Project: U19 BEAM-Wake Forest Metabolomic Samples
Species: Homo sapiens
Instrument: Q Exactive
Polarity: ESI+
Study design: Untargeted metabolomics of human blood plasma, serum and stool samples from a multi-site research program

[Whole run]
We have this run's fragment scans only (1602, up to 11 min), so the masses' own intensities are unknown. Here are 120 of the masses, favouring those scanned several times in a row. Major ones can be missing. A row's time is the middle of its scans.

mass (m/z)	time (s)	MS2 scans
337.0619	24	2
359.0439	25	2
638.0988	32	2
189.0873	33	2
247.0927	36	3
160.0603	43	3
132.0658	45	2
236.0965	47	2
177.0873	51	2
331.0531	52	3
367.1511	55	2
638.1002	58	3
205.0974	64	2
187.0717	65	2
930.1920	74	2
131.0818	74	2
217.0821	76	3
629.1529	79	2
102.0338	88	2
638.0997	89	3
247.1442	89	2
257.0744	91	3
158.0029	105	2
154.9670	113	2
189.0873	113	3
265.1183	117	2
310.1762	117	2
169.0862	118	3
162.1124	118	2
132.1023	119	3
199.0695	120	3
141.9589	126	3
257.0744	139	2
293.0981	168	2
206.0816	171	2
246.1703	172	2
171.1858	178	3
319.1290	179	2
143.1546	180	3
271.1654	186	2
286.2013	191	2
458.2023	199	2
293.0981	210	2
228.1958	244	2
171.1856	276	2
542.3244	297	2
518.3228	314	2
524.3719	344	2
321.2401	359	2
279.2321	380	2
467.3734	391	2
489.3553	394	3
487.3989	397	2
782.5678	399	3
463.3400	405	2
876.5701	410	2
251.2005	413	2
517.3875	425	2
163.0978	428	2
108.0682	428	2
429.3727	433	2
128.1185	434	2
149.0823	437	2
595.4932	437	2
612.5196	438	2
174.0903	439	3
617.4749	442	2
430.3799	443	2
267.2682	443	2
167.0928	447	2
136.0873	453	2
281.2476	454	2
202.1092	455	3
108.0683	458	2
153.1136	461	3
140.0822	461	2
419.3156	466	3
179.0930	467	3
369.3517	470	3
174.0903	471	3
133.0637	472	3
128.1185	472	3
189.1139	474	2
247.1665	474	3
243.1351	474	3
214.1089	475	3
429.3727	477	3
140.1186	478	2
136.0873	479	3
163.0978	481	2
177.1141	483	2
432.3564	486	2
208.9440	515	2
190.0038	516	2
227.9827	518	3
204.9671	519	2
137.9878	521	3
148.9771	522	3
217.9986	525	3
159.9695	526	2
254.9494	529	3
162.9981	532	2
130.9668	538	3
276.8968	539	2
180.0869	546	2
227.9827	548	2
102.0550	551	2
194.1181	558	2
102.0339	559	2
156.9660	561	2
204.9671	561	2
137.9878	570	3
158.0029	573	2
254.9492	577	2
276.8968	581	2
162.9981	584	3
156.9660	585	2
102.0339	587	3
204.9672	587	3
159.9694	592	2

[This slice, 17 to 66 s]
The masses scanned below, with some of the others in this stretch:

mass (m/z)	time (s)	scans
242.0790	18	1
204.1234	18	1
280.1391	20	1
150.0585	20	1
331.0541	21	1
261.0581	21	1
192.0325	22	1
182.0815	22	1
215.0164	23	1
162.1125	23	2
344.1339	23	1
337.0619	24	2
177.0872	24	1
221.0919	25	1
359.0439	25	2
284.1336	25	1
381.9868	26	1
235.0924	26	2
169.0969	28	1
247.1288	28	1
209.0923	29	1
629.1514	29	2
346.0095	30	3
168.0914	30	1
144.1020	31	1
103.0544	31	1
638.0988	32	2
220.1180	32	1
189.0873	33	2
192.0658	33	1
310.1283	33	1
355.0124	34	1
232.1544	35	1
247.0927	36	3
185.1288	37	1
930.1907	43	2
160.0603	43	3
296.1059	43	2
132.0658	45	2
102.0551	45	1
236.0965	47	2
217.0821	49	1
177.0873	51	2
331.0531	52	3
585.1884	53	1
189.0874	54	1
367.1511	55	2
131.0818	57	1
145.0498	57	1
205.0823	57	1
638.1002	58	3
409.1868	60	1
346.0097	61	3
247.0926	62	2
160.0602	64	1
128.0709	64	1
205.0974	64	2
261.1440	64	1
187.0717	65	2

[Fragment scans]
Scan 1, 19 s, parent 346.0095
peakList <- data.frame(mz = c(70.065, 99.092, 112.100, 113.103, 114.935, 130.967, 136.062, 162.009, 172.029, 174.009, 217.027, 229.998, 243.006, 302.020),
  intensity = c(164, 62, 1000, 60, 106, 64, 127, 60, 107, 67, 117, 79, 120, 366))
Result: Mass differences fit CO2 to 302.020. Low-mass fragments fit 136.062 C5H6N5+, 99.092 C5H11N2+, 70.065 C4H8N+. Possible markers: 70.065 (proline immonium).

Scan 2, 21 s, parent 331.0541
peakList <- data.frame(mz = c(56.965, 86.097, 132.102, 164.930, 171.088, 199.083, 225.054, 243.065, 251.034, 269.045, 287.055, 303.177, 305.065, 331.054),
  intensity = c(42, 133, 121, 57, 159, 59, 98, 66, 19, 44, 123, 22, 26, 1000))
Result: Best ion formula, uncertain: C10H16KN2O8+. Another ion of the same compound would help confirm this.

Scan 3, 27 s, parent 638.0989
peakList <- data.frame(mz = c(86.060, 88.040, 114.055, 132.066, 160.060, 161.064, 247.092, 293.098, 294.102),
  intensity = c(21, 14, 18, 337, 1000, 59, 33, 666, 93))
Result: Low-mass fragments fit 160.060 C6H10NO4+, 132.066 C5H10NO3+.

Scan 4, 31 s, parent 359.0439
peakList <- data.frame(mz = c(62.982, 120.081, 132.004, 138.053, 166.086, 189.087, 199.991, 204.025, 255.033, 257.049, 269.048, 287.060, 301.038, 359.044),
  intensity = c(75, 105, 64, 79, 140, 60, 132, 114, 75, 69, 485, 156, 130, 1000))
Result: Low-mass fragments fit 120.081 C8H10N+. Possible markers: 120.081 (phenylalanine immonium).

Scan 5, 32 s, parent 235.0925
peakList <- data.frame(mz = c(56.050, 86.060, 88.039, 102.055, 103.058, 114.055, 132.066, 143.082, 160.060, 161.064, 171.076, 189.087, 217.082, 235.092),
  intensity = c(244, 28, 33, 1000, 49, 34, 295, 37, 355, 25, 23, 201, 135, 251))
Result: [M+H]+ of C8H14N2O6, probably Ethylenediaminetriacetic acid, O=C(O)CNCCN(CC(=O)O)CC(=O)O. Estimated probability 0.71.
Structure candidates for C8H14N2O6 [M+H]+, most likely first:
  0.71 Ethylenediaminetriacetic acid, O=C(O)CNCCN(CC(=O)O)CC(=O)O
  0.29 not listed
Peak assignments:
  56.050 C3H6N+
  102.055 C4H8NO2+ from *CCNCC(=O)O
  132.066 C5H10NO3+
  160.060 C6H10NO4+ from *CCN(CC(=O)O)CC(=O)O
  189.087 C7H13N2O4+ (loss of CH2O2)
  217.082 C8H13N2O5+ (loss of H2O)
  235.092 C8H15N2O6+ (precursor)

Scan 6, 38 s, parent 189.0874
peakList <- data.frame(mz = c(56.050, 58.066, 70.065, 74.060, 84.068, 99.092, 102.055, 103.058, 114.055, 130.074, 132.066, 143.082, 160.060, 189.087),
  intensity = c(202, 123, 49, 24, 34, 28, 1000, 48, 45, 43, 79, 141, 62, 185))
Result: Tentatively 2-[3-(carboxymethyl)imidazolidin-1-yl]acetic acid, O=C(O)CN1CCN(CC(=O)O)C1 (C7H12N2O4, [M+H]+). Estimated probability 0.63.
Structure candidates for C7H12N2O4 [M+H]+, most likely first:
  0.63 2-[3-(carboxymethyl)imidazolidin-1-yl]acetic acid, O=C(O)CN1CCN(CC(=O)O)C1
  0.37 not listed
Peak assignments:
  56.050 C3H6N+
  58.066 C3H8N+
  70.065 C4H8N+
  102.055 C4H8NO2+ (loss of C3H5NO2)
  114.055 C5H8NO2+ (loss of C2H5NO2)
  132.066 C5H10NO3+ (loss of C2H3NO)
  143.082 C6H11N2O2+ (loss of CH2O2)
  160.060 C6H10NO4+ (loss of CH3N)
  189.087 C7H13N2O4+ (precursor)

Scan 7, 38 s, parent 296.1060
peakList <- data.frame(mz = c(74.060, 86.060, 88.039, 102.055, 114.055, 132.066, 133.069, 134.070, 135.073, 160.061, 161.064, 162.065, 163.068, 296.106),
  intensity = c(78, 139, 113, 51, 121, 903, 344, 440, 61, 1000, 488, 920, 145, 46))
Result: Low-mass fragments fit 132.066 C5H10NO3+, 114.055 C5H8NO2+, 102.055 C4H8NO2+, 88.039 C3H6NO2+, 86.060 C4H8NO+, 74.060 C3H8NO+.

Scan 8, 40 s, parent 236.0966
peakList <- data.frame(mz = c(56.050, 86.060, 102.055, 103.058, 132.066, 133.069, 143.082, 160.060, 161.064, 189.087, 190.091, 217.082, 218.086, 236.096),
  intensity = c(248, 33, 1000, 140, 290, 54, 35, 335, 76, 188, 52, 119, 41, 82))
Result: Tentatively Ethylenediaminetriacetic acid, O=C(O)CNCCN(CC(=O)O)CC(=O)O (C8H14N2O6, [M+H]+). Estimated probability 0.62. Class: Carboxylic acids and derivatives. The selected precursor is its M+1 isotope peak.

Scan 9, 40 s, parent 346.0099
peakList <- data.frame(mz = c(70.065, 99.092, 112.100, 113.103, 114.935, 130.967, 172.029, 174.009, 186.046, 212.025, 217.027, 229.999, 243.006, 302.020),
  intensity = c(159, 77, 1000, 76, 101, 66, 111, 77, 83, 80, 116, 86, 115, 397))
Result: Mass differences fit CO2 to 302.020. Low-mass fragments fit 99.092 C5H11N2+, 70.065 C4H8N+. Possible markers: 70.065 (proline immonium).

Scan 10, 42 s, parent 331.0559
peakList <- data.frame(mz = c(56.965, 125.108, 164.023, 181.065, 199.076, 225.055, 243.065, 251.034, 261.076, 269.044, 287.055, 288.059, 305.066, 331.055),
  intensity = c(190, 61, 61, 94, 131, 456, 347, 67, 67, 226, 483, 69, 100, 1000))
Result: Tentative formulas, best first: C15H11N2O7+, score 0.54. The first would be C15H10N2O7 as [M+H]+. Assuming C15H11N2O7+: assigned product ions: 243.065 C14H11O4+, 225.055 C14H9O3+, 199.076 C13H11O2+, 181.065 C13H9O+.

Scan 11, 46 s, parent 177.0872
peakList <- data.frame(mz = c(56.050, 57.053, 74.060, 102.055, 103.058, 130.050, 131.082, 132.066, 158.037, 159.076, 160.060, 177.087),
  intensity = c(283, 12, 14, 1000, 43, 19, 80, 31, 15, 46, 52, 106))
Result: [M+H]+ of C6H12N2O4, probably Ethylenediaminediacetic acid, O=C(O)CNCCNCC(=O)O. Estimated probability 0.72.
Structure candidates for C6H12N2O4 [M+H]+, most likely first:
  0.72 Ethylenediaminediacetic acid, O=C(O)CNCCNCC(=O)O
  0.11 2-[2-aminoethyl(carboxymethyl)amino]acetic acid, NCCN(CC(=O)O)CC(=O)O
  0.17 not listed
Peak assignments:
  56.050 C3H6N+
  102.055 C4H8NO2+ from *CCNCC(=O)O
  131.082 C5H11N2O2+ (loss of CH2O2)
  159.076 C6H11N2O3+ (loss of H2O)
  160.060 C6H10NO4+ (loss of NH3)
  177.087 C6H13N2O4+ (precursor)

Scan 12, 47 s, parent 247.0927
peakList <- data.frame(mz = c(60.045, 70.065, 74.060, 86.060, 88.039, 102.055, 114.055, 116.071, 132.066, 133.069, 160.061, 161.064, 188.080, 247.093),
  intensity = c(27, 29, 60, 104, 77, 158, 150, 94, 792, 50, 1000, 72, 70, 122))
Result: The ion is C9H15N2O6+. Estimated probability 1.00.
Structure candidates, most likely first:
  0.17 O=C(O)CN(CO)CCN(CC(=O)O)CC(=O)O as [M+H-H2O]+
  0.06 C=[N+](CCN(CC(=O)O)CC(=O)O)CC(=O)O as [M]+
  0.77 not listed
Peak assignments:
  74.060 C3H8NO+
  86.060 C4H8NO+
  88.039 C3H6NO2+
  102.055 C4H8NO2+
  114.055 C5H8NO2+
  116.071 C5H10NO2+
  132.066 C5H10NO3+
  160.061 C6H10NO4+ (loss of C3H5NO2)
  247.093 C9H15N2O6+ (precursor)

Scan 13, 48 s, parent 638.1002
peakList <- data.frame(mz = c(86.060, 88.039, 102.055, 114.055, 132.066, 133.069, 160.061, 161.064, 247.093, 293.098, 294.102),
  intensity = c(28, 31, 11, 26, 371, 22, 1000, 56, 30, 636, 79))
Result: Low-mass fragments fit 160.061 C6H10NO4+, 132.066 C5H10NO3+.

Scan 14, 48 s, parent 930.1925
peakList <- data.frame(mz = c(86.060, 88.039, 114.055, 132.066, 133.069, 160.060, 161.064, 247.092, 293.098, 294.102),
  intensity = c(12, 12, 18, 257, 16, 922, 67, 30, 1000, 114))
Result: Low-mass fragments fit 160.060 C6H10NO4+, 132.066 C5H10NO3+.

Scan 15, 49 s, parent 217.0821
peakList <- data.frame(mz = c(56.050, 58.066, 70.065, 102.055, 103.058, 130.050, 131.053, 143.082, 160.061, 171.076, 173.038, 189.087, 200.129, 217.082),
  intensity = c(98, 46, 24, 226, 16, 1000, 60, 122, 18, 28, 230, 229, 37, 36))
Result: The ion is C8H13N2O5+. Estimated probability 0.98.
Peak assignments:
  56.050 C3H6N+
  58.066 C3H8N+
  102.055 C4H8NO2+
  130.050 C5H8NO3+ (loss of C3H5NO2)
  143.082 C6H11N2O2+ (loss of C2H2O3)
  189.087 C7H13N2O4+ (loss of CO)
  217.082 C8H13N2O5+ (precursor)

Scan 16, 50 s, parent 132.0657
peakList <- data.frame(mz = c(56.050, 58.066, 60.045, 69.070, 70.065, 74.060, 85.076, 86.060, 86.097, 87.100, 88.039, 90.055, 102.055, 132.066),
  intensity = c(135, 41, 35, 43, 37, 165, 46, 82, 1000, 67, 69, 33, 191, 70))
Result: Best ion formula, uncertain: C5H10NO3+. Possibly formed in the source. Much of the strong signal is not assigned to this ion.

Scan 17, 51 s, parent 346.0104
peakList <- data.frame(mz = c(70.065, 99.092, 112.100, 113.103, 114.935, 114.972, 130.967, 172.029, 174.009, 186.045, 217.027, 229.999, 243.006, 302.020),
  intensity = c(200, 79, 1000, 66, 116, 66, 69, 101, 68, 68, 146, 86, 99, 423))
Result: Low-mass fragments fit 99.092 C5H11N2+, 70.065 C4H8N+. Possible markers: 70.065 (proline immonium).

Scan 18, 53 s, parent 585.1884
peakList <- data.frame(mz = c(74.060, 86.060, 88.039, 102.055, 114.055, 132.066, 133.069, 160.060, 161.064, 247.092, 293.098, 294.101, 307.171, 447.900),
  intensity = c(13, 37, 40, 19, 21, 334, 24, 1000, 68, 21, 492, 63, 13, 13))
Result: The ion is C20H33N4O16+. Estimated probability 0.99. Class: Carboxylic acids and derivatives.
Peak assignments:
  132.066 C5H10NO3+
  160.060 C6H10NO4+
  293.098 C10H17N2O8+

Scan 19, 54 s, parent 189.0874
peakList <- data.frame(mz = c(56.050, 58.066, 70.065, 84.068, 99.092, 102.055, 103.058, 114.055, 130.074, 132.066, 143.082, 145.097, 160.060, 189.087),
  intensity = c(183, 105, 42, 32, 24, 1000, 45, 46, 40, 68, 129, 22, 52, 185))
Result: Tentatively 2-[3-(carboxymethyl)imidazolidin-1-yl]acetic acid, O=C(O)CN1CCN(CC(=O)O)C1 (C7H12N2O4, [M+H]+). Estimated probability 0.63.
Structure candidates for C7H12N2O4 [M+H]+, most likely first:
  0.63 2-[3-(carboxymethyl)imidazolidin-1-yl]acetic acid, O=C(O)CN1CCN(CC(=O)O)C1
  0.37 not listed
Peak assignments:
  56.050 C3H6N+
  58.066 C3H8N+
  70.065 C4H8N+
  102.055 C4H8NO2+ (loss of C3H5NO2)
  114.055 C5H8NO2+ (loss of C2H5NO2)
  132.066 C5H10NO3+ (loss of C2H3NO)
  143.082 C6H11N2O2+ (loss of CH2O2)
  160.060 C6H10NO4+ (loss of CH3N)
  189.087 C7H13N2O4+ (precursor)

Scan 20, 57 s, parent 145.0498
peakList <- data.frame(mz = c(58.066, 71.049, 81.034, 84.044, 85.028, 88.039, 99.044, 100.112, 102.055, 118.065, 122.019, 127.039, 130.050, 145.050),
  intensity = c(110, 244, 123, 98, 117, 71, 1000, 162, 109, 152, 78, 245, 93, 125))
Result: The ion is C6H9O4+. Estimated probability 1.00.
Peak assignments:
  71.049 C4H7O+ (loss of C2H2O3)
  81.034 C5H5O+ (loss of CH2O2 + H2O)
  85.028 C4H5O2+ (loss of C2H4O2)
  99.044 C5H7O2+ (loss of CH2O2)
  127.039 C6H7O3+ (loss of H2O)
  145.050 C6H9O4+ (precursor)

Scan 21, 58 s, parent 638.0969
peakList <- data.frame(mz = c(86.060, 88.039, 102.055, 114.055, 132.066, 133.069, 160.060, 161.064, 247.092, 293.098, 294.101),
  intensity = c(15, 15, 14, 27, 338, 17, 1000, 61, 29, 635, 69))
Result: Low-mass fragments fit 160.060 C6H10NO4+, 132.066 C5H10NO3+.

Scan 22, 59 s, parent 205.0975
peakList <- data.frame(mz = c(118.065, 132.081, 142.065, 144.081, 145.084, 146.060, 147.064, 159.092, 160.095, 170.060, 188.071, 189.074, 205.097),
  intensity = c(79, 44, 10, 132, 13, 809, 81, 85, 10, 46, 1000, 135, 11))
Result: [M+H]+, C11H12N2O2, c1[nH]c2ccccc2c1CC(N)C(=O)O, Tryptophan [level 2] The spectrum does not separate it from O=C(O)CNCc1c[nH]c2ccccc12.
Peak assignments:
  118.065 C8H8N+ (loss of C3H5NO2)
  132.081 C9H10N+ (loss of C2H3NO2)
  142.065 C10H8N+ (loss of CH5NO2)
  144.081 C10H10N+ (loss of CH3NO2)
  146.060 C9H8NO+ (loss of C2H5NO)
  159.092 C10H11N2+ (loss of CH2O2)
  170.060 C11H8NO+ (loss of H2O + NH3)
  188.071 C11H10NO2+ (loss of NH3)
  205.097 C11H13N2O2+ (precursor)

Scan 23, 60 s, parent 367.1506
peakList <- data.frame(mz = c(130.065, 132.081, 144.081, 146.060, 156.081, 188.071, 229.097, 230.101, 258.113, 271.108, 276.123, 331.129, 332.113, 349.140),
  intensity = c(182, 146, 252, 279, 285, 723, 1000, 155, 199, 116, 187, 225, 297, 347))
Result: C17H22N2O7, [M+H]+: 1-beta-D-Glucopyranosyl-L-tryptophan or an isomer (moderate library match). NC(Cc1cn(C2OC(CO)C(O)C(O)C2O)c2ccccc12)C(=O)O.
Peak assignments:
  130.065 C9H8N+
  132.081 C9H10N+
  144.081 C10H10N+
  146.060 C9H8NO+
  156.081 C11H10N+
  188.071 C11H10NO2+
  229.097 C13H13N2O2+
  258.113 C15H16NO3+
  276.123 C15H18NO4+ (loss of C2H5NO3)
  332.113 C17H18NO6+ (loss of H2O + NH3)

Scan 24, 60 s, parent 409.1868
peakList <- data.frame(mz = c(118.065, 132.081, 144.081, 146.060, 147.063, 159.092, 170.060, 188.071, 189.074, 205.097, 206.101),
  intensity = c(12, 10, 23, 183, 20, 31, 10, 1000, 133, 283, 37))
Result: Appears at about the same time as scan 22, and the two masses fit one molecule, C11H12N2O2, as [M+H]+ there and [2M+H]+ here. So this ion is probably C22H25N4O4+.
Peak assignments:
  146.060 C9H8NO+
  188.071 C11H10NO2+
  205.097 C11H13N2O2+

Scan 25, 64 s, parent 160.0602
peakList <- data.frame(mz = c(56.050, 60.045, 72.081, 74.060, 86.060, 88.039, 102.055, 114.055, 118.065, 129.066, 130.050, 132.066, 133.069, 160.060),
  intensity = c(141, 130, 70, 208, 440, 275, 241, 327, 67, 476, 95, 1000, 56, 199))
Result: The ion is C6H10NO4+. Possibly formed in the source. Estimated probability 0.98.
Peak assignments:
  56.050 C3H6N+
  60.045 C2H6NO+
  72.081 C4H10N+ (loss of C2O4)
  74.060 C3H8NO+ (loss of C3H2O3)
  86.060 C4H8NO+ (loss of C2H2O3)
  88.039 C3H6NO2+ (loss of C3H4O2)
  102.055 C4H8NO2+ (loss of C2H2O2)
  114.055 C5H8NO2+ (loss of CH2O2)
  130.050 C5H8NO3+ (loss of CH2O)
  132.066 C5H10NO3+ (loss of CO)
  160.060 C6H10NO4+ (precursor)

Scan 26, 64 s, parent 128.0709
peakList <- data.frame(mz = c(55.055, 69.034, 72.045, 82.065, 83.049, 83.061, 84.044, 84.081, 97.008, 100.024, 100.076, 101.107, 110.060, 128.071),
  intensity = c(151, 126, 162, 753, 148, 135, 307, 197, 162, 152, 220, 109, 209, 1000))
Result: The ion is C6H10NO2+. Estimated probability 1.00.
Structure candidates for C6H11NO3 [M+H-H2O]+, most likely first:
  0.12 Allysine, NC(CCCC=O)C(=O)O
  0.88 not listed
Peak assignments:
  55.055 C4H7+ (loss of C2H3NO2)
  69.034 C4H5O+ (loss of C2H5NO)
  72.045 C3H6NO+ (loss of C3H4O)
  82.065 C5H8N+ (loss of CH2O2)
  83.049 C5H7O+ (loss of CH3NO)
  84.044 C4H6NO+ (loss of C2H4O)
  84.081 C5H10N+ (loss of CO2)
  100.076 C5H10NO+ (loss of CO)
  110.060 C6H8NO+ (loss of H2O)
  128.071 C6H10NO2+ (precursor)

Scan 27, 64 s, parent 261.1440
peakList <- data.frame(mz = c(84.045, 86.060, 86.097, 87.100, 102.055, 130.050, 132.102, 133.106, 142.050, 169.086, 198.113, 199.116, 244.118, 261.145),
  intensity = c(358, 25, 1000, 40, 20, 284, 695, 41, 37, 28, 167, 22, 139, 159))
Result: [M+H]+, C11H20N2O5, CC(C)CC(NC(=O)CCC(N)C(=O)O)C(=O)O, gamma-Glutamylleucine [level 2] Isomers are not excluded.
Peak assignments:
  84.045 C4H6NO+
  86.060 C4H8NO+
  86.097 C5H12N+
  102.055 C4H8NO2+
  130.050 C5H8NO3+
  132.102 C6H14NO2+
  142.050 C6H8NO3+
  169.086 C9H13O3+ (loss of C2H8N2O2)
  198.113 C10H16NO3+ (loss of CH5NO2)
  244.118 C11H18NO5+ (loss of NH3)
  261.145 C11H21N2O5+ (precursor)

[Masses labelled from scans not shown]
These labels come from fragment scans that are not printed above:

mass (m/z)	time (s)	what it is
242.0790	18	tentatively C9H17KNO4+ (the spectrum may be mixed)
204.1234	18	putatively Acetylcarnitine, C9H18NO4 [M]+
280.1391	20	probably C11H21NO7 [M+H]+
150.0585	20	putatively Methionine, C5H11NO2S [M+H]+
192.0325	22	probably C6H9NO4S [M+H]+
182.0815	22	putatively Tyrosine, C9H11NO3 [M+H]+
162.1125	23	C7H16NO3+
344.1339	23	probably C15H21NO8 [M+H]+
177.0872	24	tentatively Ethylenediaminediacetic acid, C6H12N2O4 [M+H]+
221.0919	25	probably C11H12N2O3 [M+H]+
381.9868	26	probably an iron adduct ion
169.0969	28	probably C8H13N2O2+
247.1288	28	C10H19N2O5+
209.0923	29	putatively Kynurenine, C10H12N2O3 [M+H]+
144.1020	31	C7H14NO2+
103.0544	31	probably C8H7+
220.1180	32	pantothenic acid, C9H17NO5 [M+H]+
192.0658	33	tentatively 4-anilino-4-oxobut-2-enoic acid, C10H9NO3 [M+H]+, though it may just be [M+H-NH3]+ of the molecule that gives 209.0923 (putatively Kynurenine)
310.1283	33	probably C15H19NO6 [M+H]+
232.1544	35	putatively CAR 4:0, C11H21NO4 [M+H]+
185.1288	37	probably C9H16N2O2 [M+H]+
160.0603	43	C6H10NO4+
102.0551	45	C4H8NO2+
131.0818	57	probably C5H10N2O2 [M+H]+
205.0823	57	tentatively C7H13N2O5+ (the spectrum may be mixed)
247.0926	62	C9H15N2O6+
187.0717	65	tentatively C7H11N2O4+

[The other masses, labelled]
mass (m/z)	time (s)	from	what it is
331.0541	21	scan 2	tentatively C10H16KN2O8+
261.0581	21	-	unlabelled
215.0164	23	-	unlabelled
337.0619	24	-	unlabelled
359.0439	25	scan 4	unlabelled
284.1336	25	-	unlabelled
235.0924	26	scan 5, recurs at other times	likely Ethylenediaminetriacetic acid, C8H14N2O6 [M+H]+ (perhaps background, or a peak's tail)
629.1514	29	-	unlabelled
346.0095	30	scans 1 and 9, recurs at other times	unlabelled (perhaps background, or a peak's tail)
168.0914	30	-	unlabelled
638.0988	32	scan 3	unlabelled
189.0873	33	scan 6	tentatively 2-[3-(carboxymethyl)imidazolidin-1-yl]acetic acid, C7H12N2O4 [M+H]+
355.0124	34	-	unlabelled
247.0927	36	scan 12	C9H15N2O6+
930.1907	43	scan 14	unlabelled
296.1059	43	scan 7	unlabelled
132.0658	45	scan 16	tentatively C5H10NO3+ (the spectrum may be mixed)
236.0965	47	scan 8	perhaps an isotope peak of C8H15N2O6+
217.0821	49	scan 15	C8H13N2O5+
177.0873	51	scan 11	likely Ethylenediaminediacetic acid, C6H12N2O4 [M+H]+
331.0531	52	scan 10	unlabelled
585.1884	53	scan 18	C20H33N4O16+
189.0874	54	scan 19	tentatively 2-[3-(carboxymethyl)imidazolidin-1-yl]acetic acid, C7H12N2O4 [M+H]+
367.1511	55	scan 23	tentatively 1-beta-D-Glucopyranosyl-L-tryptophan or an isomer, C17H22N2O7 [M+H]+
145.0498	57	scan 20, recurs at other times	C6H9O4+ (perhaps background, or a peak's tail)
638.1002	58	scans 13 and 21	unlabelled
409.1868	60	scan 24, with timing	probably [2M+H]+ of the molecule that gives 205.0974 (putatively Tryptophan or an isomer)
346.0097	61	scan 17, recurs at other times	unlabelled (perhaps background, or a peak's tail)
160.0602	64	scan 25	C6H10NO4+
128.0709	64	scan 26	C6H10NO2+
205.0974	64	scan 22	putatively Tryptophan or an isomer, C11H12N2O2 [M+H]+
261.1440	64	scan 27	putatively gamma-Glutamylleucine or an isomer, C11H20N2O5 [M+H]+

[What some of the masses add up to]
- At 64 s, 2 masses probably come from one molecule, putatively Tryptophan or an isomer (C11H12N2O2): 205.0974 [M+H]+ and 409.1868 [2M+H]+.